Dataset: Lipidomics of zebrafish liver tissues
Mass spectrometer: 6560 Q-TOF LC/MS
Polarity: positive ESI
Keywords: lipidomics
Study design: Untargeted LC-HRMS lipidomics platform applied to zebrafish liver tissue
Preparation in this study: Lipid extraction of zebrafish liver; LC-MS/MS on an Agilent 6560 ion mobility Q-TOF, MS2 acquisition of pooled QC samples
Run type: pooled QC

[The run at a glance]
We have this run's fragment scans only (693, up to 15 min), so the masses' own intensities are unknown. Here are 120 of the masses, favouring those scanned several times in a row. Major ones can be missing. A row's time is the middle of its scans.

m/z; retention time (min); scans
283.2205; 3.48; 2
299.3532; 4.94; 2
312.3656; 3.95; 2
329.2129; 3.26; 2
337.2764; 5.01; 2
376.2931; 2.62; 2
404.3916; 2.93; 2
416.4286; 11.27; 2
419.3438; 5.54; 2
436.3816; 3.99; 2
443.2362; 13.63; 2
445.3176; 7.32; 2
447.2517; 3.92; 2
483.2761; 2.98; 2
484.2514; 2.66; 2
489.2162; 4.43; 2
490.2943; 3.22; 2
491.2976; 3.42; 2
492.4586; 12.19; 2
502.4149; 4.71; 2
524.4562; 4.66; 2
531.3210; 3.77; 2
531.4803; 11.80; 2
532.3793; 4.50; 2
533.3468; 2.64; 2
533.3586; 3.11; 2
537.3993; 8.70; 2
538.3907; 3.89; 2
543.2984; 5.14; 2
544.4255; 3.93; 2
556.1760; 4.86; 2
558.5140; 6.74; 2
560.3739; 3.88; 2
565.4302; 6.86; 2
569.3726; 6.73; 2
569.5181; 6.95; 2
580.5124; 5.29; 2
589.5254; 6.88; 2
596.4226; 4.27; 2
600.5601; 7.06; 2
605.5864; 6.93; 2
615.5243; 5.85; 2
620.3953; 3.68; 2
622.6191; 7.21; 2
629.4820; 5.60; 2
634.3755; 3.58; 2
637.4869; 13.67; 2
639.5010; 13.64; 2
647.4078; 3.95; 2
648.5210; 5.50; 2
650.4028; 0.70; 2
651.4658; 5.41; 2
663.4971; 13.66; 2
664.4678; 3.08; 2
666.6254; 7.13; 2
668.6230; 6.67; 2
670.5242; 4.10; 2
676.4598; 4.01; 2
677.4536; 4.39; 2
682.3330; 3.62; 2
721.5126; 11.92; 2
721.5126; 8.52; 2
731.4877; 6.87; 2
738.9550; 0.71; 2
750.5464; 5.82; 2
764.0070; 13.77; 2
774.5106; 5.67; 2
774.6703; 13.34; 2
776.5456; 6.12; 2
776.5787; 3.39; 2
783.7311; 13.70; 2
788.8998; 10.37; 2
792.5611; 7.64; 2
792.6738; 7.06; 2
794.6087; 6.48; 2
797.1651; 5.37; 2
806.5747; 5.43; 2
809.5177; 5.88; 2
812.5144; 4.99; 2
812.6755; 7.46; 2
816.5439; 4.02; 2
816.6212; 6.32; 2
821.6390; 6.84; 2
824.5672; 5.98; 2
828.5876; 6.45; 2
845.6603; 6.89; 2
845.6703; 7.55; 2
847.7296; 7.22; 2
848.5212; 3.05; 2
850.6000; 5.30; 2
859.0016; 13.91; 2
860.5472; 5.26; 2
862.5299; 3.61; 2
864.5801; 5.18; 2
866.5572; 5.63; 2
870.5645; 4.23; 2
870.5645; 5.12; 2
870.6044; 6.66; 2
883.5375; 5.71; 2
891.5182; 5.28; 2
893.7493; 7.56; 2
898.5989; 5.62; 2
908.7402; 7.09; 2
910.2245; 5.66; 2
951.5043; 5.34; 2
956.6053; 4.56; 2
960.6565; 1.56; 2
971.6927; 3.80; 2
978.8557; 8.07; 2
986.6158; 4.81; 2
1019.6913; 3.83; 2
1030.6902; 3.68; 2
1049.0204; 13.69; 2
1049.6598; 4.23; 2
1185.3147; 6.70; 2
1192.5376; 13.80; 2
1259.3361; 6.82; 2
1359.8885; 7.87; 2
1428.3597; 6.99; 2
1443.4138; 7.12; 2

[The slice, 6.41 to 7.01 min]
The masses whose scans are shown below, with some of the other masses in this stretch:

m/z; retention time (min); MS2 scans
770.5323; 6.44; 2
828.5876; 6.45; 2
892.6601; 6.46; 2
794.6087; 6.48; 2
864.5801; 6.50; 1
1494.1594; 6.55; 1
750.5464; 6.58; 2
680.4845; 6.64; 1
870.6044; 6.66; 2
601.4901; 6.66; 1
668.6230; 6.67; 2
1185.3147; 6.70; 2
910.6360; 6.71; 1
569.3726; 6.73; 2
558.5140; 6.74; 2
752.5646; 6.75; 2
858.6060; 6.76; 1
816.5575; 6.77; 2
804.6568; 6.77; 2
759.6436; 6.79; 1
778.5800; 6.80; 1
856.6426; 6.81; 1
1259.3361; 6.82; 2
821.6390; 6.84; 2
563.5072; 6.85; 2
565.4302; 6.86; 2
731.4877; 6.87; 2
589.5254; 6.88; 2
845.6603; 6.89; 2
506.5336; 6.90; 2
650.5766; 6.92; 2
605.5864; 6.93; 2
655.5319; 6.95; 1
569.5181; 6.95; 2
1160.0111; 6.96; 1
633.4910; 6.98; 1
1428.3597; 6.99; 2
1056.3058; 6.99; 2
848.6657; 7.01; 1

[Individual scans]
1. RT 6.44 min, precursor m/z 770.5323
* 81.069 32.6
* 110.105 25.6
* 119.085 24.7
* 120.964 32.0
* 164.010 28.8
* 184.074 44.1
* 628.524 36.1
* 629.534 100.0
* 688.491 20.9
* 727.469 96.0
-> Small ions: 119.085 C9H11+.

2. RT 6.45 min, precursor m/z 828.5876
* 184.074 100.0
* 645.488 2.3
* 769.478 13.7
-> Best ion formula, uncertain: C45H83NO10P+.
Peaks: 184.074 = C5H15NO4P+

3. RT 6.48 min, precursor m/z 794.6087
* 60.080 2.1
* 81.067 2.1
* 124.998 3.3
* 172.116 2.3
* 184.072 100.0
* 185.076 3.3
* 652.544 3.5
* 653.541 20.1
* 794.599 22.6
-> ether phosphatidylcholine; PC O-38:5; C46H84NO7P; [M+H]+.
Peaks: 794.599 = C46H85NO7P+ (precursor)

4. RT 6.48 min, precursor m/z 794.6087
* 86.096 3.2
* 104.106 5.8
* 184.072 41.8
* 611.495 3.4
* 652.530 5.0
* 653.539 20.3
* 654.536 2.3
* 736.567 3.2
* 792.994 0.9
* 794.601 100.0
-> Lipid: PC O-38:5 (C46H84NO7P, [M+H]+).
Peaks: 86.096 = C5H12N+; 652.530 = C35H75NO7P+; 736.567 = C43H79NO6P+; 794.601 = C46H85NO7P+ (precursor)

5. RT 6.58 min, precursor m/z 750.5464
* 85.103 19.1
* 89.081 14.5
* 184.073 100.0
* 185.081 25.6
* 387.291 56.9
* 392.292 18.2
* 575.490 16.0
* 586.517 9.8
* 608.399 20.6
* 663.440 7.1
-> Best ion formula, uncertain: C43H77NO7P+.
Peaks: 184.073 = C5H15NO4P+; 185.081 = C9H13O4+; 387.291 = C25H39O3+; 586.517 = C38H68NO3+; 663.440 = C38H64O7P+

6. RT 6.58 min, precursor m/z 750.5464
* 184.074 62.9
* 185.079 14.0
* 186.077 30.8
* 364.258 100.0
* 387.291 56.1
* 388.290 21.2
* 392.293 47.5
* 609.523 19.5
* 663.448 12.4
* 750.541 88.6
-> The ion is C43H77NO7P+.
Peaks: 184.074 = C5H15NO4P+; 186.077 = C8H12NO4+; 364.258 = C22H36O4+•; 609.523 = C41H69O3+; 750.541 = C43H77NO7P+ (precursor)

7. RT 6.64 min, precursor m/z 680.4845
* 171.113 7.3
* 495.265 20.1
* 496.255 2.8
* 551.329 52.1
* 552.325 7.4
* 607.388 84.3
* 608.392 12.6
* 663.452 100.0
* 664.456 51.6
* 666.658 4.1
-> Likely Tris(2,4-di-tert-butylphenyl)phosphate, CC(C)(C)c1ccc(OP(=O)(Oc2ccc(C(C)(C)C)cc2C(C)(C)C)Oc2ccc(C(C)(C)C)cc2C(C)(C)C)c(C(C)(C)C)c1 (C42H63O4P, [M+NH4]+). Likely class: Organic phosphoric acids and derivatives. This scan alone may not settle the call.
Chance of each structure for C42H63O4P [M+NH4]+: 73% Tris(2,4-di-tert-butylphenyl)phosphate, CC(C)(C)c1ccc(OP(=O)(Oc2ccc(C(C)(C)C)cc2C(C)(C)C)Oc2ccc(C(C)(C)C)cc2C(C)(C)C)c(C(C)(C)C)c1; 27% something else
Peaks: 495.265 = C30H40O4P+; 551.329 = C34H48O4P+; 552.325 = C33H47NO4P+; 607.388 = C38H56O4P+; 663.452 = C42H64O4P+; 664.456 = C42H65O4P+•

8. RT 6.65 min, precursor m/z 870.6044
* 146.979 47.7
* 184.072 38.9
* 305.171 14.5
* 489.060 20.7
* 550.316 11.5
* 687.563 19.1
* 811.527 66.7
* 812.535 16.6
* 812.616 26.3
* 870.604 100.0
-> C49H86NNaO8P+; most likely C49H86NO8P as [M+Na]+. No structure assigned.
Peaks: 305.171 = C16H26NaO4+; 811.527 = C46H77NaO8P+; 812.535 = C46H78NaO8P+•; 870.604 = C49H86NNaO8P+ (precursor)

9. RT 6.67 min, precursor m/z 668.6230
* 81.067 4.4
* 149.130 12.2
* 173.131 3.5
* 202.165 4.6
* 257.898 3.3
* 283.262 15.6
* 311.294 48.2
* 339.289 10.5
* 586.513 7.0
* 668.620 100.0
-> C41H82NO5+; most likely C41H78O5 as [M+NH4]+. No structure assigned.
Peaks: 173.131 = C13H17+; 283.262 = C18H35O2+; 311.294 = C20H39O2+; 339.289 = C21H39O3+; 668.620 = C41H82NO5+ (precursor)

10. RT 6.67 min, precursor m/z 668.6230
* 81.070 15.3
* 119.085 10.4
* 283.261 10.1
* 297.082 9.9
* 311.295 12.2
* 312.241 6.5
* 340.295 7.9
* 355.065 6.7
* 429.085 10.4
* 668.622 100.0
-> Best ion formula, uncertain: C41H82NO5+. This scan alone may not settle the call.

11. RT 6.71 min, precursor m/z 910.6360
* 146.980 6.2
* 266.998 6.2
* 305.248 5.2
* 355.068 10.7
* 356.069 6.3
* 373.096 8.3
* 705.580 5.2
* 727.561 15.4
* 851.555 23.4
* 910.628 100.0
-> A weak lead: PC 44:7, C52H90NO8P, [M+Na]+.
Peaks: 305.248 = C20H33O2+; 851.555 = C49H81NaO8P+; 910.628 = C52H90NNaO8P+ (precursor)

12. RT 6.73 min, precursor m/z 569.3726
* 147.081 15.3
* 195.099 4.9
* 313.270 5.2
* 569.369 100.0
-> Best ion formula, uncertain: C30H58NaO4S2+. This ion alone may not settle the call.
Peaks: 147.081 = C10H11O+; 195.099 = C9H16NaO3+; 569.369 = C30H58NaO4S2+ (precursor)

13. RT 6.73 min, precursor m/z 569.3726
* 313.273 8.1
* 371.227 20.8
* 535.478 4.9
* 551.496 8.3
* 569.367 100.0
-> Best ion formula, uncertain: C30H58NaO4S2+. This ion alone may not settle the call.
Peaks: 313.273 = C19H37O3+; 371.227 = C20H35O4S+; 569.367 = C30H58NaO4S2+ (precursor)

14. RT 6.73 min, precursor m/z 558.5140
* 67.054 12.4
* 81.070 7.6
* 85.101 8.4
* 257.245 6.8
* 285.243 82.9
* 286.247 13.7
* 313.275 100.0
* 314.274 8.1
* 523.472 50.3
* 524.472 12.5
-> Fragments are those of a diacylglycerol. Mass fits DG 14:0_16:0, C33H64O5, as [M+NH4]+.
Peaks: 67.054 = C5H7+; 81.070 = C6H9+; 85.101 = C6H13+; 285.243 = C17H33O3+; 313.275 = C19H37O3+; 523.472 = C33H63O4+

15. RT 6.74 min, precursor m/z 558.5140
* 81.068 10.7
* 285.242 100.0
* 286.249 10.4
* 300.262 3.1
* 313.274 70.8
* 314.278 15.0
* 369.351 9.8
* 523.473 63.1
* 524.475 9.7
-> DG 14:0_16:0, C33H64O5, [M+NH4]+; diacylglycerol by its class-specific fragments.
Peaks: 285.242 = C17H33O3+; 313.274 = C19H37O3+; 523.473 = C33H63O4+

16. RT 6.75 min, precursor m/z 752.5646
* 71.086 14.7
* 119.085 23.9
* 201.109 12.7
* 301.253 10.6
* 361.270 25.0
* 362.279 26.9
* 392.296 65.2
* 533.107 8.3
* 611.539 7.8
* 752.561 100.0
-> A weak lead: PE O-38:5, C43H78NO7P, [M+H]+.
Peaks: 71.086 = C5H11+; 119.085 = C9H11+; 301.253 = C21H33O+; 362.279 = C19H41NO3P+; 392.296 = C27H38NO+; 611.539 = C41H71O3+; 752.561 = C43H79NO7P+ (precursor)

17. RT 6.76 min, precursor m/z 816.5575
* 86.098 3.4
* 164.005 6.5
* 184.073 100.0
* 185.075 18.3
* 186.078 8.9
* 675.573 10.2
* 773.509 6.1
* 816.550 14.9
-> The ion is C47H79NO8P+. Likely class: Glycerophospholipids.
Peaks: 184.073 = C5H15NO4P+; 675.573 = C46H75O3+; 773.509 = C45H74O8P+; 816.550 = C47H79NO8P+ (precursor)

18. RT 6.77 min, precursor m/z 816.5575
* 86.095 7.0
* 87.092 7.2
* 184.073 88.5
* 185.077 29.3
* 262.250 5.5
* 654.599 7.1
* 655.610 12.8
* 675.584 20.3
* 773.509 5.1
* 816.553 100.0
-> Best ion formula, uncertain: C47H79NO8P+.
Peaks: 86.095 = C5H12N+; 184.073 = C5H15NO4P+; 773.509 = C45H74O8P+; 816.553 = C47H79NO8P+ (precursor)

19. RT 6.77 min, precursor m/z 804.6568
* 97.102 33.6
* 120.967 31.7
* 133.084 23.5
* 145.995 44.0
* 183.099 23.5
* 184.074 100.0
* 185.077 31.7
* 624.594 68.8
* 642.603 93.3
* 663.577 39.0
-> Lipid: PC 37:0 (C45H90NO8P, [M+H]+). Only the total of carbons and double bonds is known.
Peaks: 97.102 = C7H13+; 184.074 = C5H15NO4P+; 624.594 = C39H78NO4+; 642.603 = C39H80NO5+

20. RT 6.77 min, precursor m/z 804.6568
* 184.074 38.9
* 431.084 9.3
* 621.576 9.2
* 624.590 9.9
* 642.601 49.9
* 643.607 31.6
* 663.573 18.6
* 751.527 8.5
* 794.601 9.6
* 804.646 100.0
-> Lipid: PC 37:0 (C45H90NO8P, [M+H]+).
Peaks: 184.074 = C5H15NO4P+; 624.590 = C39H78NO4+; 642.601 = C39H80NO5+; 804.646 = C45H91NO8P+ (precursor)

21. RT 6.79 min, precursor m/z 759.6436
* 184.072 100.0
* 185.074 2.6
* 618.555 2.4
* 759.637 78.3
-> SM 38:1;O2, C43H87N2O6P, [M+H]+; sphingomyelin by its class-specific fragments.
Peaks: 184.072 = C5H15NO4P+; 759.637 = C43H88N2O6P+ (precursor)

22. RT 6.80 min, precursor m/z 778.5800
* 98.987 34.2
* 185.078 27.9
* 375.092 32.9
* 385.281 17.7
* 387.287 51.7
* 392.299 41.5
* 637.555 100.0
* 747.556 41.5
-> C45H81NO7P+; most likely C45H80NO7P as [M+H]+. No structure assigned.
Peaks: 387.287 = C25H39O3+; 637.555 = C43H73O3+; 747.556 = C44H78NO6P+•

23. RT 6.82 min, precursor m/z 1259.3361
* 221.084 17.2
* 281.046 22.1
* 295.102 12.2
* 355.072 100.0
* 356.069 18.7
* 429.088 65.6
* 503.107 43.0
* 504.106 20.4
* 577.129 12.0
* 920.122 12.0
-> Reads as siloxane background ion.

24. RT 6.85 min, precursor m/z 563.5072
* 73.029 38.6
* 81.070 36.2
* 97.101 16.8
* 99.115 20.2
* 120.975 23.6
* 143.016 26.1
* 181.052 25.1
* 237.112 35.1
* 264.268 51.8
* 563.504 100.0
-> Small ions: 97.101 C7H13+, 81.070 C6H9+, 73.029 C3H5O2+.

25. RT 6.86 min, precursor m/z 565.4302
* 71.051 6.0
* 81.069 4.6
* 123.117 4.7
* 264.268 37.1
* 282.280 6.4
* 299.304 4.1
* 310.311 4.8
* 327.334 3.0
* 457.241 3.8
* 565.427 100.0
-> Best ion formula, uncertain: C32H62NaO4S+. This ion alone may not settle the call.

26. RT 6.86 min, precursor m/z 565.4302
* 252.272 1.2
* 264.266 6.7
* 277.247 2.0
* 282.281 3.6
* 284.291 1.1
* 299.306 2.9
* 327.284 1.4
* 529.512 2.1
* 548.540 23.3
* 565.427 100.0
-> Best ion formula, uncertain: C32H62NaO4S+. This ion alone may not settle the call.

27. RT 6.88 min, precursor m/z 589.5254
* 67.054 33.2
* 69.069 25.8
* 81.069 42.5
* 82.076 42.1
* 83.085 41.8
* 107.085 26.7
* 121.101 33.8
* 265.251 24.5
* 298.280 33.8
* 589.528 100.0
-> Small ions: 121.101 C9H13+, 107.085 C8H11+, 83.085 C6H11+, 81.069 C6H9+, 69.069 C5H9+, 67.054 C5H7+.

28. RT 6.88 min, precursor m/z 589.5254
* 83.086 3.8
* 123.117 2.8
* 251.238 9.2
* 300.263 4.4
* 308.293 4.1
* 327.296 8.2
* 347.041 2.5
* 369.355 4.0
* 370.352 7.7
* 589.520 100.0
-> Small ions: 123.117 C9H15+, 83.086 C6H11+.

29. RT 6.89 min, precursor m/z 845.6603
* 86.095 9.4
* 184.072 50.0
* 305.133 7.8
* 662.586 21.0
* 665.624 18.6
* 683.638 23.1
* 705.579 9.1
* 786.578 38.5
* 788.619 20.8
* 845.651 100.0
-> Best ion formula, uncertain: C48H91N2NaO6P+.
Peaks: 786.578 = C45H82NNaO6P+; 845.651 = C48H91N2NaO6P+ (precursor)

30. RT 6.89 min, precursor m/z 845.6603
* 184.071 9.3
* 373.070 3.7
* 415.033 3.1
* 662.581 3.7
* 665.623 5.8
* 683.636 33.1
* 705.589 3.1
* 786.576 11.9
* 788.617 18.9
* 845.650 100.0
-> A weak lead: SM 43:4;O2, C48H91N2O6P, [M+Na]+.
Peaks: 786.576 = C45H82NNaO6P+; 845.650 = C48H91N2NaO6P+ (precursor)

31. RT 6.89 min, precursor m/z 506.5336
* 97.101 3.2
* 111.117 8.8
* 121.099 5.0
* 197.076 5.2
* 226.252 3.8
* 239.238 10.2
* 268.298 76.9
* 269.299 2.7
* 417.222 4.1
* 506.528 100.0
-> C34H68NO+; most likely C34H67NO as [M+H]+. No structure assigned.
Chance of each structure for C34H67NO [M+H]+: 46% N-[(Z)-octadec-9-enyl]hexadecanamide, CCCCCCCCC=CCCCCCCCCNC(=O)CCCCCCCCCCCCCCC; 54% something else
Peaks: 97.101 = C7H13+; 111.117 = C8H15+; 226.252 = C15H32N+; 239.238 = C16H31O+; 268.298 = C18H38N+; 506.528 = C34H68NO+ (precursor)

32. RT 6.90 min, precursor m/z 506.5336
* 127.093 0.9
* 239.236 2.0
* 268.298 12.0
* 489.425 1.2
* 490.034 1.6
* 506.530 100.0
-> C34H68NO+; most likely C34H67NO as [M+H]+. No structure assigned. Likely class: Fatty Acyls.
Chance of each structure for C34H67NO [M+H]+: 48% N-[(Z)-octadec-9-enyl]hexadecanamide, CCCCCCCCC=CCCCCCCCCNC(=O)CCCCCCCCCCCCCCC; 52% something else
Peaks: 239.236 = C16H31O+; 268.298 = C18H38N+; 506.530 = C34H68NO+ (precursor)

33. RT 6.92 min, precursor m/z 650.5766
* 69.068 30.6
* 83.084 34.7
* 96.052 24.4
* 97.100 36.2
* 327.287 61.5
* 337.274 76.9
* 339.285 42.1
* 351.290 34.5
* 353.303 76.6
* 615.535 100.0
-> DG 37:3, C40H72O5, [M+NH4]+; diacylglycerol by its class-specific fragments.
Peaks: 327.287 = C20H39O3+; 337.274 = C21H37O3+; 351.290 = C22H39O3+; 353.303 = C22H41O3+; 615.535 = C40H71O4+

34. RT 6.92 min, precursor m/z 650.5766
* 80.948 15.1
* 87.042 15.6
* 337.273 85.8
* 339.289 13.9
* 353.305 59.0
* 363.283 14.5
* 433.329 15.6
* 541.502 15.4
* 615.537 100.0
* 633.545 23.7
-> Level 3: DG 18:2_19:1 | C40H72O5 | [M+NH4]+.
Peaks: 337.273 = C21H37O3+; 339.289 = C21H39O3+; 353.305 = C22H41O3+; 615.537 = C40H71O4+; 633.545 = C40H73O5+

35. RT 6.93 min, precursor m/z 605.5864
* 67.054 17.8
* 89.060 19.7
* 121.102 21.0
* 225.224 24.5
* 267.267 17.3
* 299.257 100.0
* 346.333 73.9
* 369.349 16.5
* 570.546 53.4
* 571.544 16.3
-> Losses from the precursor: H2O + NH3 to 570.546. Small ions: 121.102 C9H13+, 89.060 C4H9O2+, 67.054 C5H7+.

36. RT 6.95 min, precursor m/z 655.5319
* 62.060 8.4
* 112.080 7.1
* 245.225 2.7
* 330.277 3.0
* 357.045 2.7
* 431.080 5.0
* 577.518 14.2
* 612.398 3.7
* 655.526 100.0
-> Elutes with scan 33, and the two masses fit one molecule, C40H72O5, as [M+NH4]+ there and [M+Na]+ here. The ion is then C40H72NaO5+.

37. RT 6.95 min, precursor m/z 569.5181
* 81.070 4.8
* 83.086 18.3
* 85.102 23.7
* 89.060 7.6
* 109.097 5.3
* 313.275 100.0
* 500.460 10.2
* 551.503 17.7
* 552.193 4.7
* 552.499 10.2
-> C35H69O5+; most likely C35H68O5 as [M+H]+. No structure assigned. Likely class: Glycerolipids.
Peaks: 81.070 = C6H9+; 83.086 = C6H11+; 85.102 = C6H13+; 313.275 = C19H37O3+; 500.460 = C34H60O2+•; 551.503 = C35H67O4+

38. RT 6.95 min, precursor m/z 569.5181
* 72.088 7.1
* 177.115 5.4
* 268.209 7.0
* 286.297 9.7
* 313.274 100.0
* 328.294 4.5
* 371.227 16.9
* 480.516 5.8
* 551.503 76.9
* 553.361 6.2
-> Best ion formula, uncertain: C35H69O5+.
Peaks: 313.274 = C19H37O3+; 551.503 = C35H67O4+

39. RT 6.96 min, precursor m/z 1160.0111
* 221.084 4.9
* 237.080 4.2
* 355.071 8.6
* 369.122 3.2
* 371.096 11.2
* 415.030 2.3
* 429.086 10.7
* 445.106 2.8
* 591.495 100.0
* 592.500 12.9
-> Elutes with scan 37, and the two masses fit one molecule, C35H68O5, as [M+H]+ there and [2M+Na]+ here. So this ion is probably C70H136NaO10+.

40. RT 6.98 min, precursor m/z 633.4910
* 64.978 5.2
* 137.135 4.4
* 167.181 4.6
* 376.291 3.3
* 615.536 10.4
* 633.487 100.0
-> Best ion formula, uncertain: C37H70KO5+. This ion alone may not settle the call.

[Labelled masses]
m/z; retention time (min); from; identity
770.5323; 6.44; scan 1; no label
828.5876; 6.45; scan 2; tentatively C45H83NO10P+
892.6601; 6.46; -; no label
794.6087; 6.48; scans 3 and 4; PC O-38:5, C46H84NO7P [M+H]+
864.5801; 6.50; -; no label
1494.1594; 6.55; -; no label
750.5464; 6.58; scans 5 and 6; tentatively C43H77NO7P+
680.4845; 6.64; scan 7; likely Tris(2,4-di-tert-butylphenyl)phosphate, C42H63O4P [M+NH4]+, usually a lab contaminant
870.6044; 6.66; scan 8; probably C49H86NO8P [M+Na]+
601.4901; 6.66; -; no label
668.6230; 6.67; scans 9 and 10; probably C41H78O5 [M+NH4]+
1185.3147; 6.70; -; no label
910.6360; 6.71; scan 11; tentatively PC 44:7, C52H90NO8P [M+Na]+
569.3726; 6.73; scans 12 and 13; tentatively C30H58NaO4S2+
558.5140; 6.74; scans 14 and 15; DG 14:0_16:0, C33H64O5 [M+NH4]+
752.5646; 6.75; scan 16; tentatively PE O-38:5, C43H78NO7P [M+H]+
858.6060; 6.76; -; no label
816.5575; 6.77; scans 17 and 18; C47H79NO8P+
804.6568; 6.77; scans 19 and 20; PC 37:0, C45H90NO8P [M+H]+
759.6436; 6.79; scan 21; SM 38:1;O2, C43H87N2O6P [M+H]+
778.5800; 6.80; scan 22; probably C45H80NO7P [M+H]+
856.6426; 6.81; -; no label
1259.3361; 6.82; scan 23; probably a siloxane background ion
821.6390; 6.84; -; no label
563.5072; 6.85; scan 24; no label
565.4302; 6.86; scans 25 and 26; tentatively C32H62NaO4S+
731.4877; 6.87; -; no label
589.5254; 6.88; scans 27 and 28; no label
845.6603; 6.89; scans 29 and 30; tentatively SM 43:4;O2, C48H91N2O6P [M+Na]+
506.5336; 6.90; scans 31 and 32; probably C34H67NO [M+H]+
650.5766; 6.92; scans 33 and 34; DG 37:3, C40H72O5 [M+NH4]+
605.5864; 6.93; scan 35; no label
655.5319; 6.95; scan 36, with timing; probably [M+Na]+ of the molecule that gives 650.5766 (DG 37:3)
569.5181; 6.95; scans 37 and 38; probably C35H68O5 [M+H]+
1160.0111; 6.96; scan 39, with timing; probably [2M+Na]+ of the molecule that gives 569.5181 (C35H68O5)
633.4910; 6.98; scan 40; tentatively C37H70KO5+
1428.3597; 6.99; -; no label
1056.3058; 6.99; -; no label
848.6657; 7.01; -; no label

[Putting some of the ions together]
- At 6.92 min, 2 masses probably come from one molecule, DG 37:3 (C40H72O5): 650.5766 [M+NH4]+ and 655.5319 [M+Na]+.
- At 6.95 min, 2 masses probably come from one molecule, C35H68O5: 569.5181 [M+H]+ and 1160.0111 [2M+Na]+.